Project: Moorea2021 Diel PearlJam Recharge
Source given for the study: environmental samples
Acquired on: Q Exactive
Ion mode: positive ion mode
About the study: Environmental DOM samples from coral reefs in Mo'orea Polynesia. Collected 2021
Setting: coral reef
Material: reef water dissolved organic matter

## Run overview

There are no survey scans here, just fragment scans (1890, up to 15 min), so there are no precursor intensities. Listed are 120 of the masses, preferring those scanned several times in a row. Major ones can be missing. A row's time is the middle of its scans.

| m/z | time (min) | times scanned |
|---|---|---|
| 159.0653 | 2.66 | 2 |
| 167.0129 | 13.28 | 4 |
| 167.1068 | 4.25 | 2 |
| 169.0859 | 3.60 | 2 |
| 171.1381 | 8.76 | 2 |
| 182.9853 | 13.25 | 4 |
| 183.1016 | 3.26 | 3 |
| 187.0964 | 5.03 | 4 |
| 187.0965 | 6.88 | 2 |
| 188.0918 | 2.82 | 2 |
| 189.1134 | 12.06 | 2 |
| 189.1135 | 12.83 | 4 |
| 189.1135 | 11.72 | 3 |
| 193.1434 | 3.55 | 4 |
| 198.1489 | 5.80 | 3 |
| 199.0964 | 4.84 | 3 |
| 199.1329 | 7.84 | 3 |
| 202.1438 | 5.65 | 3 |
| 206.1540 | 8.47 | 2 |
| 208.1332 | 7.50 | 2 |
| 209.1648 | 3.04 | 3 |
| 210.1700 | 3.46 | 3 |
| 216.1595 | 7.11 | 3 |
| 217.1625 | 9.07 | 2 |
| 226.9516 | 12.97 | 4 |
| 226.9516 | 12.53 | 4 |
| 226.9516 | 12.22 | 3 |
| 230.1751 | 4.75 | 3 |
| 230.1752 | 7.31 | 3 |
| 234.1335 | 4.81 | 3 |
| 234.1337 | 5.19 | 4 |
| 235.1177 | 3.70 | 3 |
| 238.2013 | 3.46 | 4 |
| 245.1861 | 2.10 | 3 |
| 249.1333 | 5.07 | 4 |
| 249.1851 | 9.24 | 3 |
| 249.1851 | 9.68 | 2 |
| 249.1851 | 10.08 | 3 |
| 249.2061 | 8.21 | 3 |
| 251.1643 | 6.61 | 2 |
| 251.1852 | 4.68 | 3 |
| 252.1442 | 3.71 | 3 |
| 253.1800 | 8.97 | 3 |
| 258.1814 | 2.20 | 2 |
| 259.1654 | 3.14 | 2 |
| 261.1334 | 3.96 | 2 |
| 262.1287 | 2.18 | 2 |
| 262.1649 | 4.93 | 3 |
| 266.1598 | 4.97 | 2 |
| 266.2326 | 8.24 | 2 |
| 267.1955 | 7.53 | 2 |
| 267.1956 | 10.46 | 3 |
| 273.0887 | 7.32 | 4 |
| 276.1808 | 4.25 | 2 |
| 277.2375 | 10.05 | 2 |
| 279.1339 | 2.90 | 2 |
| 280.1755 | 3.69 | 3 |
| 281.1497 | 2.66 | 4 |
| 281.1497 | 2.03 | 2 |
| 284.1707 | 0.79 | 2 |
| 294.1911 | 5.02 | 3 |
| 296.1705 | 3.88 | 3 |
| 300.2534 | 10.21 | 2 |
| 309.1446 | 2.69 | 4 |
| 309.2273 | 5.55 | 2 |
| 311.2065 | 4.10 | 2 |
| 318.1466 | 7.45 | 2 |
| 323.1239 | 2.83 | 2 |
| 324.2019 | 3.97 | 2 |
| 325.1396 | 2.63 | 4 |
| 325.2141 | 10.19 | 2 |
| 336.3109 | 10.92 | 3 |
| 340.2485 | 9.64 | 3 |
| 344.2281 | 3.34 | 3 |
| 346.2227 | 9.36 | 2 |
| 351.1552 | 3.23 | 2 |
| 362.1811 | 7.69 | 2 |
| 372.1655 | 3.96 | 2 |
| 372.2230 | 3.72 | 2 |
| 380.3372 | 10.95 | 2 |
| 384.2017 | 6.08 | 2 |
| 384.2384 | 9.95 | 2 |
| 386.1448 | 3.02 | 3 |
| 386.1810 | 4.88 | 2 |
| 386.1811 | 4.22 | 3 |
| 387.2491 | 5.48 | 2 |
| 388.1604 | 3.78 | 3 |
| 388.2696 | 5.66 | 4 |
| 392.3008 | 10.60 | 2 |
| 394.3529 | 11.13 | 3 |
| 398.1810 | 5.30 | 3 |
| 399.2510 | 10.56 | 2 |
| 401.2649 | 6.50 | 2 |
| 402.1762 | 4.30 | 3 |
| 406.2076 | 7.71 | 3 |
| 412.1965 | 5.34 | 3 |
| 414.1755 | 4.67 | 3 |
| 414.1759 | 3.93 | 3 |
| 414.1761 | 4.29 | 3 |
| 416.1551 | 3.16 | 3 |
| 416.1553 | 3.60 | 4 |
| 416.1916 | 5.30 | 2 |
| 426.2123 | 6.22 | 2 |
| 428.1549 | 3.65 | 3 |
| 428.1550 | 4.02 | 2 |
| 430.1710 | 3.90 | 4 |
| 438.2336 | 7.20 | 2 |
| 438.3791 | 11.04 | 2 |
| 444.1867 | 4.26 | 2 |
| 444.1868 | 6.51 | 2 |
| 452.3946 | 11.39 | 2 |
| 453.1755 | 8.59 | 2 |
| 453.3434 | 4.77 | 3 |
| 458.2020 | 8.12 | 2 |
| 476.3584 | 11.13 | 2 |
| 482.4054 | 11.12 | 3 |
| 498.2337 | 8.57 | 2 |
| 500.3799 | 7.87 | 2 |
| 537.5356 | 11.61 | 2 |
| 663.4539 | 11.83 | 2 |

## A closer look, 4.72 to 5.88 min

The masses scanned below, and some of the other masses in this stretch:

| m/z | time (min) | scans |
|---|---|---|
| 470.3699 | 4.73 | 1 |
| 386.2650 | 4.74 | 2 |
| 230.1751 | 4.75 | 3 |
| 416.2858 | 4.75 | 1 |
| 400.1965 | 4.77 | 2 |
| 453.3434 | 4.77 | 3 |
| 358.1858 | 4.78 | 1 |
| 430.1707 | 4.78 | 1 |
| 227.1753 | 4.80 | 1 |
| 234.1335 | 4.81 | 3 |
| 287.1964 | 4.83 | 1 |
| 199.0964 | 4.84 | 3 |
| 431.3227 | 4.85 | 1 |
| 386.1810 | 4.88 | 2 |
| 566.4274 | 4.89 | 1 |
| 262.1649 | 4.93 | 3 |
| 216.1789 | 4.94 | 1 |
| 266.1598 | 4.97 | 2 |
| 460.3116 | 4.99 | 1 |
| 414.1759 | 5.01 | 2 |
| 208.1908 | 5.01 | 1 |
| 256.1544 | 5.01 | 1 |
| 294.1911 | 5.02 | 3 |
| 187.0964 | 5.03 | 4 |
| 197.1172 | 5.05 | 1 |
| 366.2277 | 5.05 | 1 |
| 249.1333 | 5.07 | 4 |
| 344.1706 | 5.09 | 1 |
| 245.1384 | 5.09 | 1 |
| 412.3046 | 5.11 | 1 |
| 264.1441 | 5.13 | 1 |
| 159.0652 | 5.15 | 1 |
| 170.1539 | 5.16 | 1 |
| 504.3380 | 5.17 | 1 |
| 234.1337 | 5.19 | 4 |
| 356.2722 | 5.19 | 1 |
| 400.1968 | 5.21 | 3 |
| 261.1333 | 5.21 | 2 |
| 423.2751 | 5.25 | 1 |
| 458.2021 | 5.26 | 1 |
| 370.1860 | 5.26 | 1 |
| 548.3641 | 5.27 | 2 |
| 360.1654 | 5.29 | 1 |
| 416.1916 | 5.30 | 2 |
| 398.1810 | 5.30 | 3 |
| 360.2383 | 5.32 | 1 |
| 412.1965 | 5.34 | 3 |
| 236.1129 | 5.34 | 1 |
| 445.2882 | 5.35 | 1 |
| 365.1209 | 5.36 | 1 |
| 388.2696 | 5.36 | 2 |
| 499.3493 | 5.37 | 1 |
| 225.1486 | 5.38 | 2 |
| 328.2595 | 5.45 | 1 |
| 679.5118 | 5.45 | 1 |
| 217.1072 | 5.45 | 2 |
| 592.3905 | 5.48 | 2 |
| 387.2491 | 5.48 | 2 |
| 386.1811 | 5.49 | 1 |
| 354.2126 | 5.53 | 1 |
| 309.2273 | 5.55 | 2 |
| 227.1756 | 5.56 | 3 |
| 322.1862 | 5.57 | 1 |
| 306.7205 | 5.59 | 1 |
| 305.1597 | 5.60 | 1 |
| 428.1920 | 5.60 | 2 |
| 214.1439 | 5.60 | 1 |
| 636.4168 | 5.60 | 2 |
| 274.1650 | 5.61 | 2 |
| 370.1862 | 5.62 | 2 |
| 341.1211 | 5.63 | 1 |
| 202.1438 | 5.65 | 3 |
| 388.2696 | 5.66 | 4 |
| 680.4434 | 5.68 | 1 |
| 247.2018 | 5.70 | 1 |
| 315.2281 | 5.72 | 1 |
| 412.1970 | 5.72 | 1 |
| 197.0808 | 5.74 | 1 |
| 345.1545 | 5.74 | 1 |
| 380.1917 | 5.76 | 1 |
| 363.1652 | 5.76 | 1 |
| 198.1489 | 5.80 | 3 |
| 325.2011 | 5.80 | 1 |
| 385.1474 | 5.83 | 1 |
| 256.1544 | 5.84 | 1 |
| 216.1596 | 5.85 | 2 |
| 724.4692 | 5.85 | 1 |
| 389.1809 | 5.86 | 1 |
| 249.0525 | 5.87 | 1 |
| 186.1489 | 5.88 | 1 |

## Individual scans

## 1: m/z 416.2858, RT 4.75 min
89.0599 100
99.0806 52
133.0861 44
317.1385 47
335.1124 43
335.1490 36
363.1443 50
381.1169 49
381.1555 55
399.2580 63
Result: Ion formula C18H42NO9+; adduct and structure open. This scan alone may not settle the call. Much of the strong signal is not assigned to this ion.

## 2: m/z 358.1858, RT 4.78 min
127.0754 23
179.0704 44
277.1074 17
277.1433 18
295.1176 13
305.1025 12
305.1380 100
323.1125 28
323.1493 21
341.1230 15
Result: Ion C17H28NO7+, likely [M+NH4]+ of C17H24O7; structure open. Confidence 0.90.
Assigned peaks: 127.0754 C7H11O2+; 179.0704 C10H11O3+; 277.1074 C15H17O5+; 277.1433 C16H21O4+; 295.1176 C15H19O6+; 305.1380 C17H21O5+; 323.1493 C17H23O6+

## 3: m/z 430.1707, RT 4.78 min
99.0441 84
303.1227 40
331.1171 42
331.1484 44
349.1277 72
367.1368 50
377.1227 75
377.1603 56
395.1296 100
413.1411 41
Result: Ion C19H28NO10+, likely [M+NH4]+ of C19H24O10; structure open. Confidence 0.95.
Assigned peaks: 99.0441 C5H7O2+; 303.1227 C17H19O5+; 331.1171 C18H19O6+; 349.1277 C18H21O7+; 377.1227 C19H21O8+

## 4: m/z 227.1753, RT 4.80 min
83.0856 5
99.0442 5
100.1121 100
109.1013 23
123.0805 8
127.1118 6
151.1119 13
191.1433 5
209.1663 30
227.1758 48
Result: Tentatively 1,8-diazacyclotetradecane-2,7-dione, O=C1CCCCC(=O)NCCCCCCN1 (C12H22N2O2, [M+H]+). Confidence 0.64.
Assigned peaks: 83.0856 C6H11+; 99.0442 C5H7O2+; 100.1121 C6H14N+; 109.1013 C8H13+; 123.0805 C8H11O+; 127.1118 C8H15O+; 151.1119 C10H15O+; 227.1758 C12H23N2O2+ precursor
Possible structures for C12H22N2O2 [M+H]+ (probability): 1,8-diazacyclotetradecane-2,7-dione, O=C1CCCCC(=O)NCCCCCCN1: 0.64; something else: 0.36

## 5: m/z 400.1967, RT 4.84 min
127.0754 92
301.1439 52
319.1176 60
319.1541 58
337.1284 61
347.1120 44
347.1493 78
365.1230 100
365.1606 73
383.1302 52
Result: Ion C19H30NO8+, likely [M+NH4]+ of C19H26O8; structure open. Confidence 0.96.
Assigned peaks: 127.0754 C7H11O2+; 301.1439 C18H21O4+; 319.1176 C17H19O6+; 319.1541 C18H23O5+; 337.1284 C17H21O7+; 347.1493 C19H23O6+; 365.1606 C19H25O7+

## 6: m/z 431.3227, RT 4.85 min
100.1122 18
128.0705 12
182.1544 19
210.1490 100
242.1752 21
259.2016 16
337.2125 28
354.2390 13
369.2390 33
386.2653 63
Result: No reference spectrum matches. Tentative formulas, best first: C21H43N4O5+ 0.21. Precursor loses C2H7N to 386.2653. Small ions: 128.0705 C6H10NO2+, 100.1122 C6H14N+.

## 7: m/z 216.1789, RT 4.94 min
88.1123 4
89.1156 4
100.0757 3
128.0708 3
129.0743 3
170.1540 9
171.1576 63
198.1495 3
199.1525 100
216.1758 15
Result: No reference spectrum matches. No formula scored well. Precursor loses NH3 to 199.1525, CH3NO to 171.1576.

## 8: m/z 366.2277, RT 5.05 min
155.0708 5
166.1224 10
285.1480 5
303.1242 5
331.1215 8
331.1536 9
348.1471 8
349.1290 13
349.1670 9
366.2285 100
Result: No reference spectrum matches. No formula scored well. Small ions: 166.1224 C10H16NO+, 155.0708 C8H11O3+.

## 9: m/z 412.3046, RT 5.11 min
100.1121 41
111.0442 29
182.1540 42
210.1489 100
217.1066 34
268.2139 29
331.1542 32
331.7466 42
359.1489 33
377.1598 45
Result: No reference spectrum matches. No formula scored well. Small ions: 111.0442 C6H7O2+, 100.1121 C6H14N+.

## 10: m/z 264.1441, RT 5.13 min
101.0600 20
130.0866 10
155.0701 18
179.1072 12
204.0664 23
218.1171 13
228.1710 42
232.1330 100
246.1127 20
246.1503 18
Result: Ion formula C11H22NO6+; adduct and structure open. This scan alone may not settle the call.

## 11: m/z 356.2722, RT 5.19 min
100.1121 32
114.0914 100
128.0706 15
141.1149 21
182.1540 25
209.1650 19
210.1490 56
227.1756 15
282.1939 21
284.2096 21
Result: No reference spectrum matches. No formula scored well. Small ions: 128.0706 C6H10NO2+, 114.0914 C6H12NO+, 100.1121 C6H14N+.

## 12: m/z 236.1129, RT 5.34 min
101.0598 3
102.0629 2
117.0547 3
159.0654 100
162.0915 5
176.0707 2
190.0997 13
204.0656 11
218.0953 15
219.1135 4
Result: Likely triacetin, CC(=O)OCC(COC(C)=O)OC(C)=O (C9H14O6, [M+NH4]+). Confidence 0.71.
Assigned peaks: 159.0654 C7H11O4+
Possible structures for C9H14O6 [M+NH4]+ (probability): triacetin, CC(=O)OCC(COC(C)=O)OC(C)=O: 0.71; 1,1-diacetyloxypropan-2-yl acetate, CC(=O)OC(C)C(OC(C)=O)OC(C)=O: 0.10; something else: 0.19

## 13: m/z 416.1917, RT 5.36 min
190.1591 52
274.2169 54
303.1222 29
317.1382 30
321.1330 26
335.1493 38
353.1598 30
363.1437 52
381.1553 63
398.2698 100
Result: Ion formula C19H30NO9+; adduct and structure open. Confidence 0.99.
Assigned peaks: 190.1591 C13H20N+; 303.1222 C17H19O5+; 317.1382 C18H21O5+; 321.1330 C17H21O6+; 335.1493 C18H23O6+; 353.1598 C18H25O7+; 363.1437 C19H23O7+; 381.1553 C19H25O8+

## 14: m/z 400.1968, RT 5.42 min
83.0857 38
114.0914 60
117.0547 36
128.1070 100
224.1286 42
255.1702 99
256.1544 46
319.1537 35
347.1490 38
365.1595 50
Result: Ion formula C19H30NO8+; adduct and structure open. Confidence 1.00.
Assigned peaks: 83.0857 C6H11+; 117.0547 C5H9O3+; 224.1286 C12H18NO3+; 256.1544 C13H22NO4+; 319.1537 C18H23O5+; 347.1490 C19H23O6+; 365.1595 C19H25O7+

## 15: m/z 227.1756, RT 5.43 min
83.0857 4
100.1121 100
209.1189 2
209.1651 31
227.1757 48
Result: Ion formula C12H23N2O2+; adduct and structure open. Confidence 1.00.
Assigned peaks: 100.1121 C6H14N+; 209.1651 C12H21N2O+; 227.1757 C12H23N2O2+ precursor

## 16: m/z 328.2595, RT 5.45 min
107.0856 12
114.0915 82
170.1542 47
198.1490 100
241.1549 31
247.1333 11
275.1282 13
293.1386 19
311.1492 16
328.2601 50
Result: Ion C17H34N3O3+, likely [M+H]+ of C17H33N3O3; structure open. Confidence 0.87.
Assigned peaks: 107.0856 C8H11+; 114.0915 C6H12NO+; 170.1542 C10H20NO+; 198.1490 C11H20NO2+; 241.1549 C12H21N2O3+; 328.2601 C17H34N3O3+ precursor

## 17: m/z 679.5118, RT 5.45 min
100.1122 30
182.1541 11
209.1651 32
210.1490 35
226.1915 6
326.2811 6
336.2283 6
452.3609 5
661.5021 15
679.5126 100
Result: [M+H]+ of C36H66N6O6; a weak lead is O=C1CCCCC(=O)NCCCCCCNC(=O)CCCCC(=O)NCCCCCCNC(=O)CCCCC(=O)NCCCCCCN1 or something close to it. Confidence 0.51. Likely class: Lactams.
Assigned peaks: 100.1122 C6H14N+; 182.1541 C11H20NO+; 209.1651 C12H21N2O+; 210.1490 C12H20NO2+; 226.1915 C12H24N3O+; 326.2811 C18H36N3O2+; 336.2283 C18H30N3O3+; 452.3609 C24H46N5O3+; 661.5021 C36H65N6O5+; 679.5126 C36H67N6O6+ precursor
Possible structures for C36H66N6O6 [M+H]+ (probability): O=C1CCCCC(=O)NCCCCCCNC(=O)CCCCC(=O)NCCCCCCNC(=O)CCCCC(=O)NCCCCCCN1: 0.35; something else: 0.65

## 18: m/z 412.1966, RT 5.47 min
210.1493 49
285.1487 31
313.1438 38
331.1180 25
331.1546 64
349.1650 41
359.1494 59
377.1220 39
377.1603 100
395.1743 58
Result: Ion formula C20H30NO8+; adduct and structure open. Confidence 1.00.
Assigned peaks: 210.1493 C12H20NO2+; 285.1487 C18H21O3+; 313.1438 C19H21O4+; 331.1180 C18H19O6+; 331.1546 C19H23O5+; 349.1650 C19H25O6+; 359.1494 C20H23O6+; 377.1603 C20H25O7+

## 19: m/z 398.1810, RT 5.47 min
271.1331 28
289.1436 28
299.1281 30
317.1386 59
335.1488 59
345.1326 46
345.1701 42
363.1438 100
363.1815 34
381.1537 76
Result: Ion C19H28NO8+, likely [M+NH4]+ of C19H24O8; structure open. Confidence 0.97.
Assigned peaks: 271.1331 C17H19O3+; 289.1436 C17H21O4+; 299.1281 C18H19O4+; 317.1386 C18H21O5+; 335.1488 C18H23O6+; 345.1326 C19H21O6+; 363.1438 C19H23O7+; 381.1537 C19H25O8+

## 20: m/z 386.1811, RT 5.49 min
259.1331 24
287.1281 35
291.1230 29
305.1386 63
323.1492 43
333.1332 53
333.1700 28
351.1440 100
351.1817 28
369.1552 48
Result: Ion C18H28NO8+, likely [M+NH4]+ of C18H24O8; structure open. Confidence 0.98.
Assigned peaks: 259.1331 C16H19O3+; 287.1281 C17H19O4+; 291.1230 C16H19O5+; 305.1386 C17H21O5+; 323.1492 C17H23O6+; 333.1332 C18H21O6+; 351.1440 C18H23O7+; 369.1552 C18H25O8+

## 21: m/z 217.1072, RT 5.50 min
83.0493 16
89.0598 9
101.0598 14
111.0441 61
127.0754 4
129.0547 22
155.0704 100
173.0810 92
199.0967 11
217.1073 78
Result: Ion formula C10H17O5+; adduct and structure open. Possibly formed in the source. Confidence 0.99.
Assigned peaks: 83.0493 C5H7O+; 89.0598 C4H9O2+; 101.0598 C5H9O2+; 111.0441 C6H7O2+; 127.0754 C7H11O2+; 129.0547 C6H9O3+; 155.0704 C8H11O3+; 173.0810 C8H13O4+; 199.0967 C10H15O4+; 217.1073 C10H17O5+ precursor

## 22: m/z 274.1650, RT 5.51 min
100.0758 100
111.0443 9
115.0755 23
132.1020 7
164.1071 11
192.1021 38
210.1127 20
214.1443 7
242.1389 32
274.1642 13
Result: Ion formula C13H24NO5+; adduct and structure open. Confidence 1.00. Likely class: Fatty Acyls.
Assigned peaks: 100.0758 C5H10NO+; 111.0443 C6H7O2+; 115.0755 C6H11O2+; 132.1020 C6H14NO2+; 164.1071 C10H14NO+; 192.1021 C11H14NO2+; 210.1127 C11H16NO3+; 214.1443 C11H20NO3+; 242.1389 C12H20NO4+; 274.1642 C13H24NO5+ precursor

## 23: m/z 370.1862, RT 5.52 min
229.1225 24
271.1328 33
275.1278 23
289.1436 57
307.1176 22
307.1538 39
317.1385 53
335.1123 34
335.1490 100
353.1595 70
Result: Ion C18H28NO7+, likely [M+NH4]+ of C18H24O7; structure open. Confidence 0.99.
Assigned peaks: 229.1225 C15H17O2+; 271.1328 C17H19O3+; 275.1278 C16H19O4+; 289.1436 C17H21O4+; 307.1176 C16H19O6+; 307.1538 C17H23O5+; 317.1385 C18H21O5+; 335.1490 C18H23O6+; 353.1595 C18H25O7+

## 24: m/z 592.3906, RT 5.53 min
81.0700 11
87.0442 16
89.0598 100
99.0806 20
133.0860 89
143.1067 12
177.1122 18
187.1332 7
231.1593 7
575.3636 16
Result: Ion C26H58NO13+, likely [M+NH4]+ of C26H54O13; structure open. Confidence 0.99. Likely class: Organooxygen compounds.
Assigned peaks: 81.0700 C6H9+; 87.0442 C4H7O2+; 89.0598 C4H9O2+; 99.0806 C6H11O+; 133.0860 C6H13O3+; 143.1067 C8H15O2+; 177.1122 C8H17O4+; 187.1332 C10H19O3+; 231.1593 C12H23O4+; 575.3636 C26H55O13+

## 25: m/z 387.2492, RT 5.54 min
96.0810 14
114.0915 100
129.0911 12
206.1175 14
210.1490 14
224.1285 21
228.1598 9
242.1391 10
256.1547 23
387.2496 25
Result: Ion C19H35N2O6+, likely [M+H]+ of C19H34N2O6; structure open. Confidence 1.00.
Assigned peaks: 96.0810 C6H10N+; 114.0915 C6H12NO+; 129.0911 C7H13O2+; 206.1175 C12H16NO2+; 210.1490 C12H20NO2+; 224.1285 C12H18NO3+; 228.1598 C12H22NO3+; 242.1391 C12H20NO4+; 256.1547 C13H22NO4+; 387.2496 C19H35N2O6+ precursor

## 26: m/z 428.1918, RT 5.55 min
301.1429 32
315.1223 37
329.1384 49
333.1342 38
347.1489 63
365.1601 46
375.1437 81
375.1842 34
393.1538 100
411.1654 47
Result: Ion formula C20H30NO9+; adduct and structure open. Confidence 1.00.
Assigned peaks: 301.1429 C18H21O4+; 315.1223 C18H19O5+; 329.1384 C19H21O5+; 333.1342 C18H21O6+; 347.1489 C19H23O6+; 365.1601 C19H25O7+; 375.1437 C20H23O7+; 393.1538 C20H25O8+; 411.1654 C20H27O9+

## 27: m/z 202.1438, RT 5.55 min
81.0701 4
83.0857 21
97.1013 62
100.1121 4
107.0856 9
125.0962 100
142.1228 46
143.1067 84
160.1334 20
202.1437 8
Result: Ion C10H20NO3+, likely [M+H]+ of C10H19NO3; structure open. Confidence 0.82.
Assigned peaks: 83.0857 C6H11+; 97.1013 C7H13+; 107.0856 C8H11+; 125.0962 C8H13O+; 142.1228 C8H16NO+; 143.1067 C8H15O2+; 160.1334 C8H18NO2+; 202.1437 C10H20NO3+ precursor

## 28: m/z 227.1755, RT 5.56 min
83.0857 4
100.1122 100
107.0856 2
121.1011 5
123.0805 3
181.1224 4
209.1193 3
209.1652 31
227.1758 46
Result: Ion formula C12H23N2O2+; adduct and structure open. Confidence 1.00.
Assigned peaks: 100.1122 C6H14N+; 121.1011 C9H13+; 209.1652 C12H21N2O+; 227.1758 C12H23N2O2+ precursor

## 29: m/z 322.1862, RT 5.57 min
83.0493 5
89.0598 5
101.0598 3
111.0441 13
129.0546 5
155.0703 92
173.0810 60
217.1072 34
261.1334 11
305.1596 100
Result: Tentatively 1,4,7,10,13-pentaoxacyclononadecane-14,19-dione, O=C1CCCCC(=O)OCCOCCOCCOCCO1 (C14H24O7, [M+NH4]+). Confidence 0.53.
Assigned peaks: 83.0493 C5H7O+; 89.0598 C4H9O2+; 111.0441 C6H7O2+; 129.0546 C6H9O3+; 155.0703 C8H11O3+; 173.0810 C8H13O4+; 217.1072 C10H17O5+; 261.1334 C12H21O6+; 305.1596 C14H25O7+
Possible structures for C14H24O7 [M+NH4]+ (probability): 1,4,7,10,13-pentaoxacyclononadecane-14,19-dione, O=C1CCCCC(=O)OCCOCCOCCOCCO1: 0.53; something else: 0.47

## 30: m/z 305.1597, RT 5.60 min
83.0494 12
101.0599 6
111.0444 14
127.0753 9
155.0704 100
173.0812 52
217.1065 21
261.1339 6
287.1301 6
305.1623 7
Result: Elutes with scan 29, and the two masses fit one molecule, C14H24O7, as [M+NH4]+ there and [M+H]+ here. The ion is then C14H25O7+.
Assigned peaks: 83.0494 C5H7O+; 101.0599 C5H9O2+; 111.0444 C6H7O2+; 127.0753 C7H11O2+; 155.0704 C8H11O3+; 173.0812 C8H13O4+; 217.1065 C10H17O5+; 261.1339 C12H21O6+; 305.1623 C14H25O7+ precursor
Possible structures (probability): 1,4,7,10,13-pentaoxacyclononadecane-14,19-dione, O=C1CCCCC(=O)OCCOCCOCCOCCO1 as [M+H]+: 0.17; bis[2-(2-hydroxyethoxy)ethyl] hexanedioate, O=C(CCCCC(=O)OCCOCCO)OCCOCCO as [M+H-H2O]+: 0.04; something else: 0.79

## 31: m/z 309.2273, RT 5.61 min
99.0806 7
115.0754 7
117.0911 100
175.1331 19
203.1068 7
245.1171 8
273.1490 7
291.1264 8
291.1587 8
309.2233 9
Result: Ion C15H33O6+, likely [M+H]+ of C15H32O6; structure open. Confidence 0.77.
Assigned peaks: 99.0806 C6H11O+; 115.0754 C6H11O2+; 117.0911 C6H13O2+; 175.1331 C9H19O3+
Possible structures for C15H32O6 [M+H]+ (probability): PPG (5), CC(O)COC(C)COC(C)COC(C)COC(C)CO: 0.21; CC(O)COC(C)COCC(C)OCC(C)OCC(C)O: 0.08; something else: 0.71

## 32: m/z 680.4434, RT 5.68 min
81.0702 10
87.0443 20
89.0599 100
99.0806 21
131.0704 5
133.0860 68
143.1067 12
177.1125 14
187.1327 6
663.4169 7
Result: [M+NH4]+ of C30H62O15; a weak lead is OCCOCCOCCOCCOCCOCCOCCCCOCCOCCOCCOCCOCCOCCOCCO or something close to it. Confidence 0.52. Likely class: Organooxygen compounds.
Assigned peaks: 81.0702 C6H9+; 87.0443 C4H7O2+; 89.0599 C4H9O2+; 99.0806 C6H11O+; 131.0704 C6H11O3+; 133.0860 C6H13O3+; 143.1067 C8H15O2+; 177.1125 C8H17O4+; 187.1327 C10H19O3+; 663.4169 C30H63O15+

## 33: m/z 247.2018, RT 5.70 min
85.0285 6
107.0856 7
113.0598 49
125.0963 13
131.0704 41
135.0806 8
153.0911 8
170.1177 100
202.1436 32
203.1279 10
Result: Ion formula probably C12H27N2O3+. Another ion of the same compound would help confirm this. Confidence 0.81.
Assigned peaks: 85.0285 C4H5O2+; 107.0856 C8H11+; 113.0598 C6H9O2+; 125.0963 C8H13O+; 131.0704 C6H11O3+; 135.0806 C9H11O+; 170.1177 C9H16NO2+; 202.1436 C10H20NO3+

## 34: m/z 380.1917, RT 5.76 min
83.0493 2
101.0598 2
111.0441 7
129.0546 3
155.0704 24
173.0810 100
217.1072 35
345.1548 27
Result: Likely O=C(O)CCCCC(=O)OCCOCCOC(=O)CCCCC(=O)O (C16H26O9, [M+NH4]+). Confidence 0.79. Likely class: Carboxylic acids and derivatives.
Assigned peaks: 111.0441 C6H7O2+; 155.0704 C8H11O3+; 173.0810 C8H13O4+ (*CCOC(=O)CCCCC(=O)O); 217.1072 C10H17O5+ (*CCOCCOC(=O)CCCCC(=O)O); 345.1548 C16H25O8+
Possible structures for C16H26O9 [M+NH4]+ (probability): O=C(O)CCCCC(=O)OCCOCCOC(=O)CCCCC(=O)O: 0.79; something else: 0.21

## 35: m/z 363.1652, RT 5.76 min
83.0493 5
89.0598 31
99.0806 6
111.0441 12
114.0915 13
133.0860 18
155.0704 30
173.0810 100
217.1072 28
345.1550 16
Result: Comes out with scan 34, and the two masses fit one molecule, C16H26O9, as [M+NH4]+ there and [M+H]+ here. Tentatively O=C(O)CCCCC(=O)OCCOCCOC(=O)CCCCC(=O)O (C16H26O9, [M+H]+). Confidence 0.57. Likely class: Carboxylic acids and derivatives.
Assigned peaks: 83.0493 C5H7O+; 89.0598 C4H9O2+; 99.0806 C6H11O+; 111.0441 C6H7O2+; 133.0860 C6H13O3+; 155.0704 C8H11O3+; 173.0810 C8H13O4+; 217.1072 C10H17O5+; 345.1550 C16H25O8+
Possible structures for C16H26O9 [M+H]+ (probability): O=C(O)CCCCC(=O)OCCOCCOC(=O)CCCCC(=O)O: 0.57; something else: 0.43

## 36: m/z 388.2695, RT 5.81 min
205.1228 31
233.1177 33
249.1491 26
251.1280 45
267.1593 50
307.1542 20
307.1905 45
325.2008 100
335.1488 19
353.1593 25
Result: Ion C20H38NO6+, likely [M+NH4]+ of C20H34O6; structure open.

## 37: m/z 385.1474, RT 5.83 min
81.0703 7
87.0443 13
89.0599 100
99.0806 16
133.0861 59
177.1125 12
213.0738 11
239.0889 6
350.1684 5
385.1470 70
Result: Elutes with scan 34, and together they fit one molecule, C16H26O9, as [M+NH4]+ there and [M+Na]+ here. That would make the ion C16H26NaO9+.
Assigned peaks: 81.0703 C6H9+; 87.0443 C4H7O2+; 89.0599 C4H9O2+; 99.0806 C6H11O+; 133.0861 C6H13O3+; 177.1125 C8H17O4+; 213.0738 C8H14NaO5+; 239.0889 C10H16NaO5+; 385.1470 C16H26NaO9+ precursor

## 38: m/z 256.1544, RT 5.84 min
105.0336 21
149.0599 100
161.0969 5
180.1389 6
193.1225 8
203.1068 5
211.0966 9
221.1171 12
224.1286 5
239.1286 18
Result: Ion formula C13H22NO4+; adduct and structure open. Possibly formed in the source. Much of the strong signal is not assigned to this ion.

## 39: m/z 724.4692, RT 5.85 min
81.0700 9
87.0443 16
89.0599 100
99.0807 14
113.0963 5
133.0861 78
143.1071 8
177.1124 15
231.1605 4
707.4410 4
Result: Ion C32H70NO16+, likely [M+NH4]+ of C32H66O16; structure open. Confidence 0.79.
Assigned peaks: 81.0700 C6H9+; 87.0443 C4H7O2+; 89.0599 C4H9O2+; 99.0807 C6H11O+; 113.0963 C7H13O+; 133.0861 C6H13O3+; 143.1071 C8H15O2+; 177.1124 C8H17O4+; 707.4410 C32H67O16+

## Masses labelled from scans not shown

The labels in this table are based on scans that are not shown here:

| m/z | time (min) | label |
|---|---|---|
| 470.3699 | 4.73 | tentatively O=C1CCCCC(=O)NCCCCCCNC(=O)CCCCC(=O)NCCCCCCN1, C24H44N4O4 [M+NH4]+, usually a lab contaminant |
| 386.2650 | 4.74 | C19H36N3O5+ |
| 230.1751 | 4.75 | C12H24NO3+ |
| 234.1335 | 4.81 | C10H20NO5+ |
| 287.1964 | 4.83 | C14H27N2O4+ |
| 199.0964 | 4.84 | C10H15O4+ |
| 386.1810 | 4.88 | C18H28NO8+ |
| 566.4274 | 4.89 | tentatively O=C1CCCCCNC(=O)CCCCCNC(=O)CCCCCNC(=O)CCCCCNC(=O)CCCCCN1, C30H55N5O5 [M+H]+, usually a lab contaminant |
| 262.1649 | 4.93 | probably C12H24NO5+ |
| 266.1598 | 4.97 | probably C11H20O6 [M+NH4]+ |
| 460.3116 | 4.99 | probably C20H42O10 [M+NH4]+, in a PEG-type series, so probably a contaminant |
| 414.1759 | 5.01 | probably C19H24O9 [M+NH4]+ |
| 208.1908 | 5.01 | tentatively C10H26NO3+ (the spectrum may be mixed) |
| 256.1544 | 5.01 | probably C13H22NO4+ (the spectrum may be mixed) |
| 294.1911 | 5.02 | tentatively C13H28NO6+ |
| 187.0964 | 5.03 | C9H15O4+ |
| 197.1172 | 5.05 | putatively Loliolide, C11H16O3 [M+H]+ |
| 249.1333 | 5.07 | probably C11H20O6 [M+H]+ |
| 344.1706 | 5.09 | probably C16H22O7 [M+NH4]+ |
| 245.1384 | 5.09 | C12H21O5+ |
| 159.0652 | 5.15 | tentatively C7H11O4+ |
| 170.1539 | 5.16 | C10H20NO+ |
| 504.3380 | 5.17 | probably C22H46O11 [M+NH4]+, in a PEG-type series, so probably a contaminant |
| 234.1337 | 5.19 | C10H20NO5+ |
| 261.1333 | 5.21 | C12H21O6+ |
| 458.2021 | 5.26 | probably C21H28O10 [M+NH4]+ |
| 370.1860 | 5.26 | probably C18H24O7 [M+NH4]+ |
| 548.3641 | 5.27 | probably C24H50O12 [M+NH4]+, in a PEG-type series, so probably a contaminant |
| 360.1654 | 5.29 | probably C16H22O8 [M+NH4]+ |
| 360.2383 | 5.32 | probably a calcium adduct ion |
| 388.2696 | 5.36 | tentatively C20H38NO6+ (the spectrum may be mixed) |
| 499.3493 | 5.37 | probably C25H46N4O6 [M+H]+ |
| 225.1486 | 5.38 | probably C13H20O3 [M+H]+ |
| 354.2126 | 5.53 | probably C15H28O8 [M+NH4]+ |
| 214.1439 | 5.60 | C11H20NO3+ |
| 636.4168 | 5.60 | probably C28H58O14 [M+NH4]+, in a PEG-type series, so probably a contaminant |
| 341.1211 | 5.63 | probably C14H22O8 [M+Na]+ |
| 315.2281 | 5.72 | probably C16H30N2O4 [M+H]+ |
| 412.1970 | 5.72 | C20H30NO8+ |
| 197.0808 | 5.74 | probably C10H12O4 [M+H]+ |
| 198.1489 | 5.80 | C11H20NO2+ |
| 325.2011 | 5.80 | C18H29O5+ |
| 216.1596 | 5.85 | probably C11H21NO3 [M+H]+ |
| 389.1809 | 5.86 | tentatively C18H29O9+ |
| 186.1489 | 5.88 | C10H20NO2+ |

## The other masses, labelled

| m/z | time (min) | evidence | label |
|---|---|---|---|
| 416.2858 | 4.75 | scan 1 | probably C18H42NO9+ (the spectrum may be mixed), in a PEG-type series, so probably a contaminant |
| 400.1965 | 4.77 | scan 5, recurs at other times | probably C19H26O8 [M+NH4]+ (perhaps background, or a peak's tail) |
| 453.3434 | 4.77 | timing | probably [M+H]+ of the molecule that gives 470.3699 (tentatively O=C1CCCCC(=O)NCCCCCCNC(=O)CCCCC(=O)NCCCCCCN1), usually a lab contaminant |
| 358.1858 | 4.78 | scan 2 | probably C17H24O7 [M+NH4]+ |
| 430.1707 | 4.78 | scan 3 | probably C19H24O10 [M+NH4]+ |
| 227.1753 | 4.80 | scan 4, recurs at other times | tentatively 1,8-diazacyclotetradecane-2,7-dione, C12H22N2O2 [M+H]+, usually a lab contaminant (perhaps background, or a peak's tail) |
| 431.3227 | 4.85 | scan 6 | unknown |
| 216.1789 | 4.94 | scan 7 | unknown |
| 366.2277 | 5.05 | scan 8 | unknown |
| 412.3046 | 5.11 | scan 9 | unknown |
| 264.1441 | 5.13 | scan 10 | probably C11H22NO6+ |
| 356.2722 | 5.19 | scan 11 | unknown |
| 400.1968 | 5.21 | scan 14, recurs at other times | C19H30NO8+ (perhaps background, or a peak's tail) |
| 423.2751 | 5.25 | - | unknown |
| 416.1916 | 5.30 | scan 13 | C19H30NO9+ |
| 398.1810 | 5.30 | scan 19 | probably C19H24O8 [M+NH4]+ |
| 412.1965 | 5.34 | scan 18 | C20H30NO8+ |
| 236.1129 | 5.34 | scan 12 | likely triacetin, C9H14O6 [M+NH4]+ |
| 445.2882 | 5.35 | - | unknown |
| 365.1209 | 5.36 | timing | probably [M+Na]+ of the molecule that gives 360.1654 (C16H22O8) |
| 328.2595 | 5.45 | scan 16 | probably C17H33N3O3 [M+H]+ |
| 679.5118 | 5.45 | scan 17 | tentatively O=C1CCCCC(=O)NCCCCCCNC(=O)CCCCC(=O)NCCCCCCNC(=O)CCCCC(=O)NCCCCCCN1 or an isomer, C36H66N6O6 [M+H]+, usually a lab contaminant |
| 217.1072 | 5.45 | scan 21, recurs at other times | C10H17O5+ (perhaps background, or a peak's tail) |
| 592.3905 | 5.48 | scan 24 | probably C26H54O13 [M+NH4]+, in a PEG-type series, so probably a contaminant |
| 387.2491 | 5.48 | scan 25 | probably C19H34N2O6 [M+H]+ |
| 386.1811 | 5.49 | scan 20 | probably C18H24O8 [M+NH4]+ |
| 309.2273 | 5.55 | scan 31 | probably C15H32O6 [M+H]+ |
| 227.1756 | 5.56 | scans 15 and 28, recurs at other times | C12H23N2O2+ (perhaps background, or a peak's tail) |
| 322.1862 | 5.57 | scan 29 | tentatively 1,4,7,10,13-pentaoxacyclononadecane-14,19-dione, C14H24O7 [M+NH4]+, usually a lab contaminant |
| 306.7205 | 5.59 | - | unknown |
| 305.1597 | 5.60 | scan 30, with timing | probably [M+H]+ of the molecule that gives 322.1862 (C14H24O7), usually a lab contaminant |
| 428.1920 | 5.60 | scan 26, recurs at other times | C20H30NO9+ (perhaps background, or a peak's tail) |
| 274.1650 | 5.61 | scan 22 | C13H24NO5+ |
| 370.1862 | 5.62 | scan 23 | probably C18H24O7 [M+NH4]+ |
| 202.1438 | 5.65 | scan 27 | probably C10H19NO3 [M+H]+ |
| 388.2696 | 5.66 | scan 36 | probably C20H34O6 [M+NH4]+ |
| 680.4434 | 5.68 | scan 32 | tentatively OCCOCCOCCOCCOCCOCCOCCCCOCCOCCOCCOCCOCCOCCOCCO or an isomer, C30H62O15 [M+NH4]+, usually a lab contaminant |
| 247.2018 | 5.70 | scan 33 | tentatively C12H27N2O3+ |
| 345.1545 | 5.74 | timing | probably [M+H-H2O]+ of the molecule that gives 380.1917 (likely O=C(O)CCCCC(=O)OCCOCCOC(=O)CCCCC(=O)O), usually a lab contaminant |
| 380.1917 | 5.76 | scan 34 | likely O=C(O)CCCCC(=O)OCCOCCOC(=O)CCCCC(=O)O, C16H26O9 [M+NH4]+, usually a lab contaminant |
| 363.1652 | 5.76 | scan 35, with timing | probably [M+H]+ of the molecule that gives 380.1917 (likely O=C(O)CCCCC(=O)OCCOCCOC(=O)CCCCC(=O)O), usually a lab contaminant |
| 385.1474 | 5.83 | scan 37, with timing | probably [M+Na]+ of the molecule that gives 380.1917 (likely O=C(O)CCCCC(=O)OCCOCCOC(=O)CCCCC(=O)O), usually a lab contaminant |
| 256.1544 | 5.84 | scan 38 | probably C13H22NO4+ (the spectrum may be mixed) |
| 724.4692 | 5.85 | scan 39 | probably C32H66O16 [M+NH4]+, in a PEG-type series, so probably a contaminant |
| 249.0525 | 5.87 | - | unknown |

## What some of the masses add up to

- At 4.73 min, 2 masses probably come from one molecule, tentatively O=C1CCCCC(=O)NCCCCCCNC(=O)CCCCC(=O)NCCCCCCN1 (C24H44N4O4), usually a lab contaminant: 470.3699 [M+NH4]+ and 453.3434 [M+H]+.
- At 5.29 min, 2 masses probably come from one molecule, C16H22O8: 360.1654 [M+NH4]+ and 365.1209 [M+Na]+.
- At 5.57 min, 2 masses probably come from one molecule, tentatively 1,4,7,10,13-pentaoxacyclononadecane-14,19-dione (C14H24O7), usually a lab contaminant: 322.1862 [M+NH4]+ and 305.1597 [M+H]+.
- At 5.76 min, 4 masses probably come from one molecule, likely O=C(O)CCCCC(=O)OCCOCCOC(=O)CCCCC(=O)O (C16H26O9), usually a lab contaminant: 380.1917 [M+NH4]+, 363.1652 [M+H]+, 385.1474 [M+Na]+ and 345.1545 [M+H-H2O]+.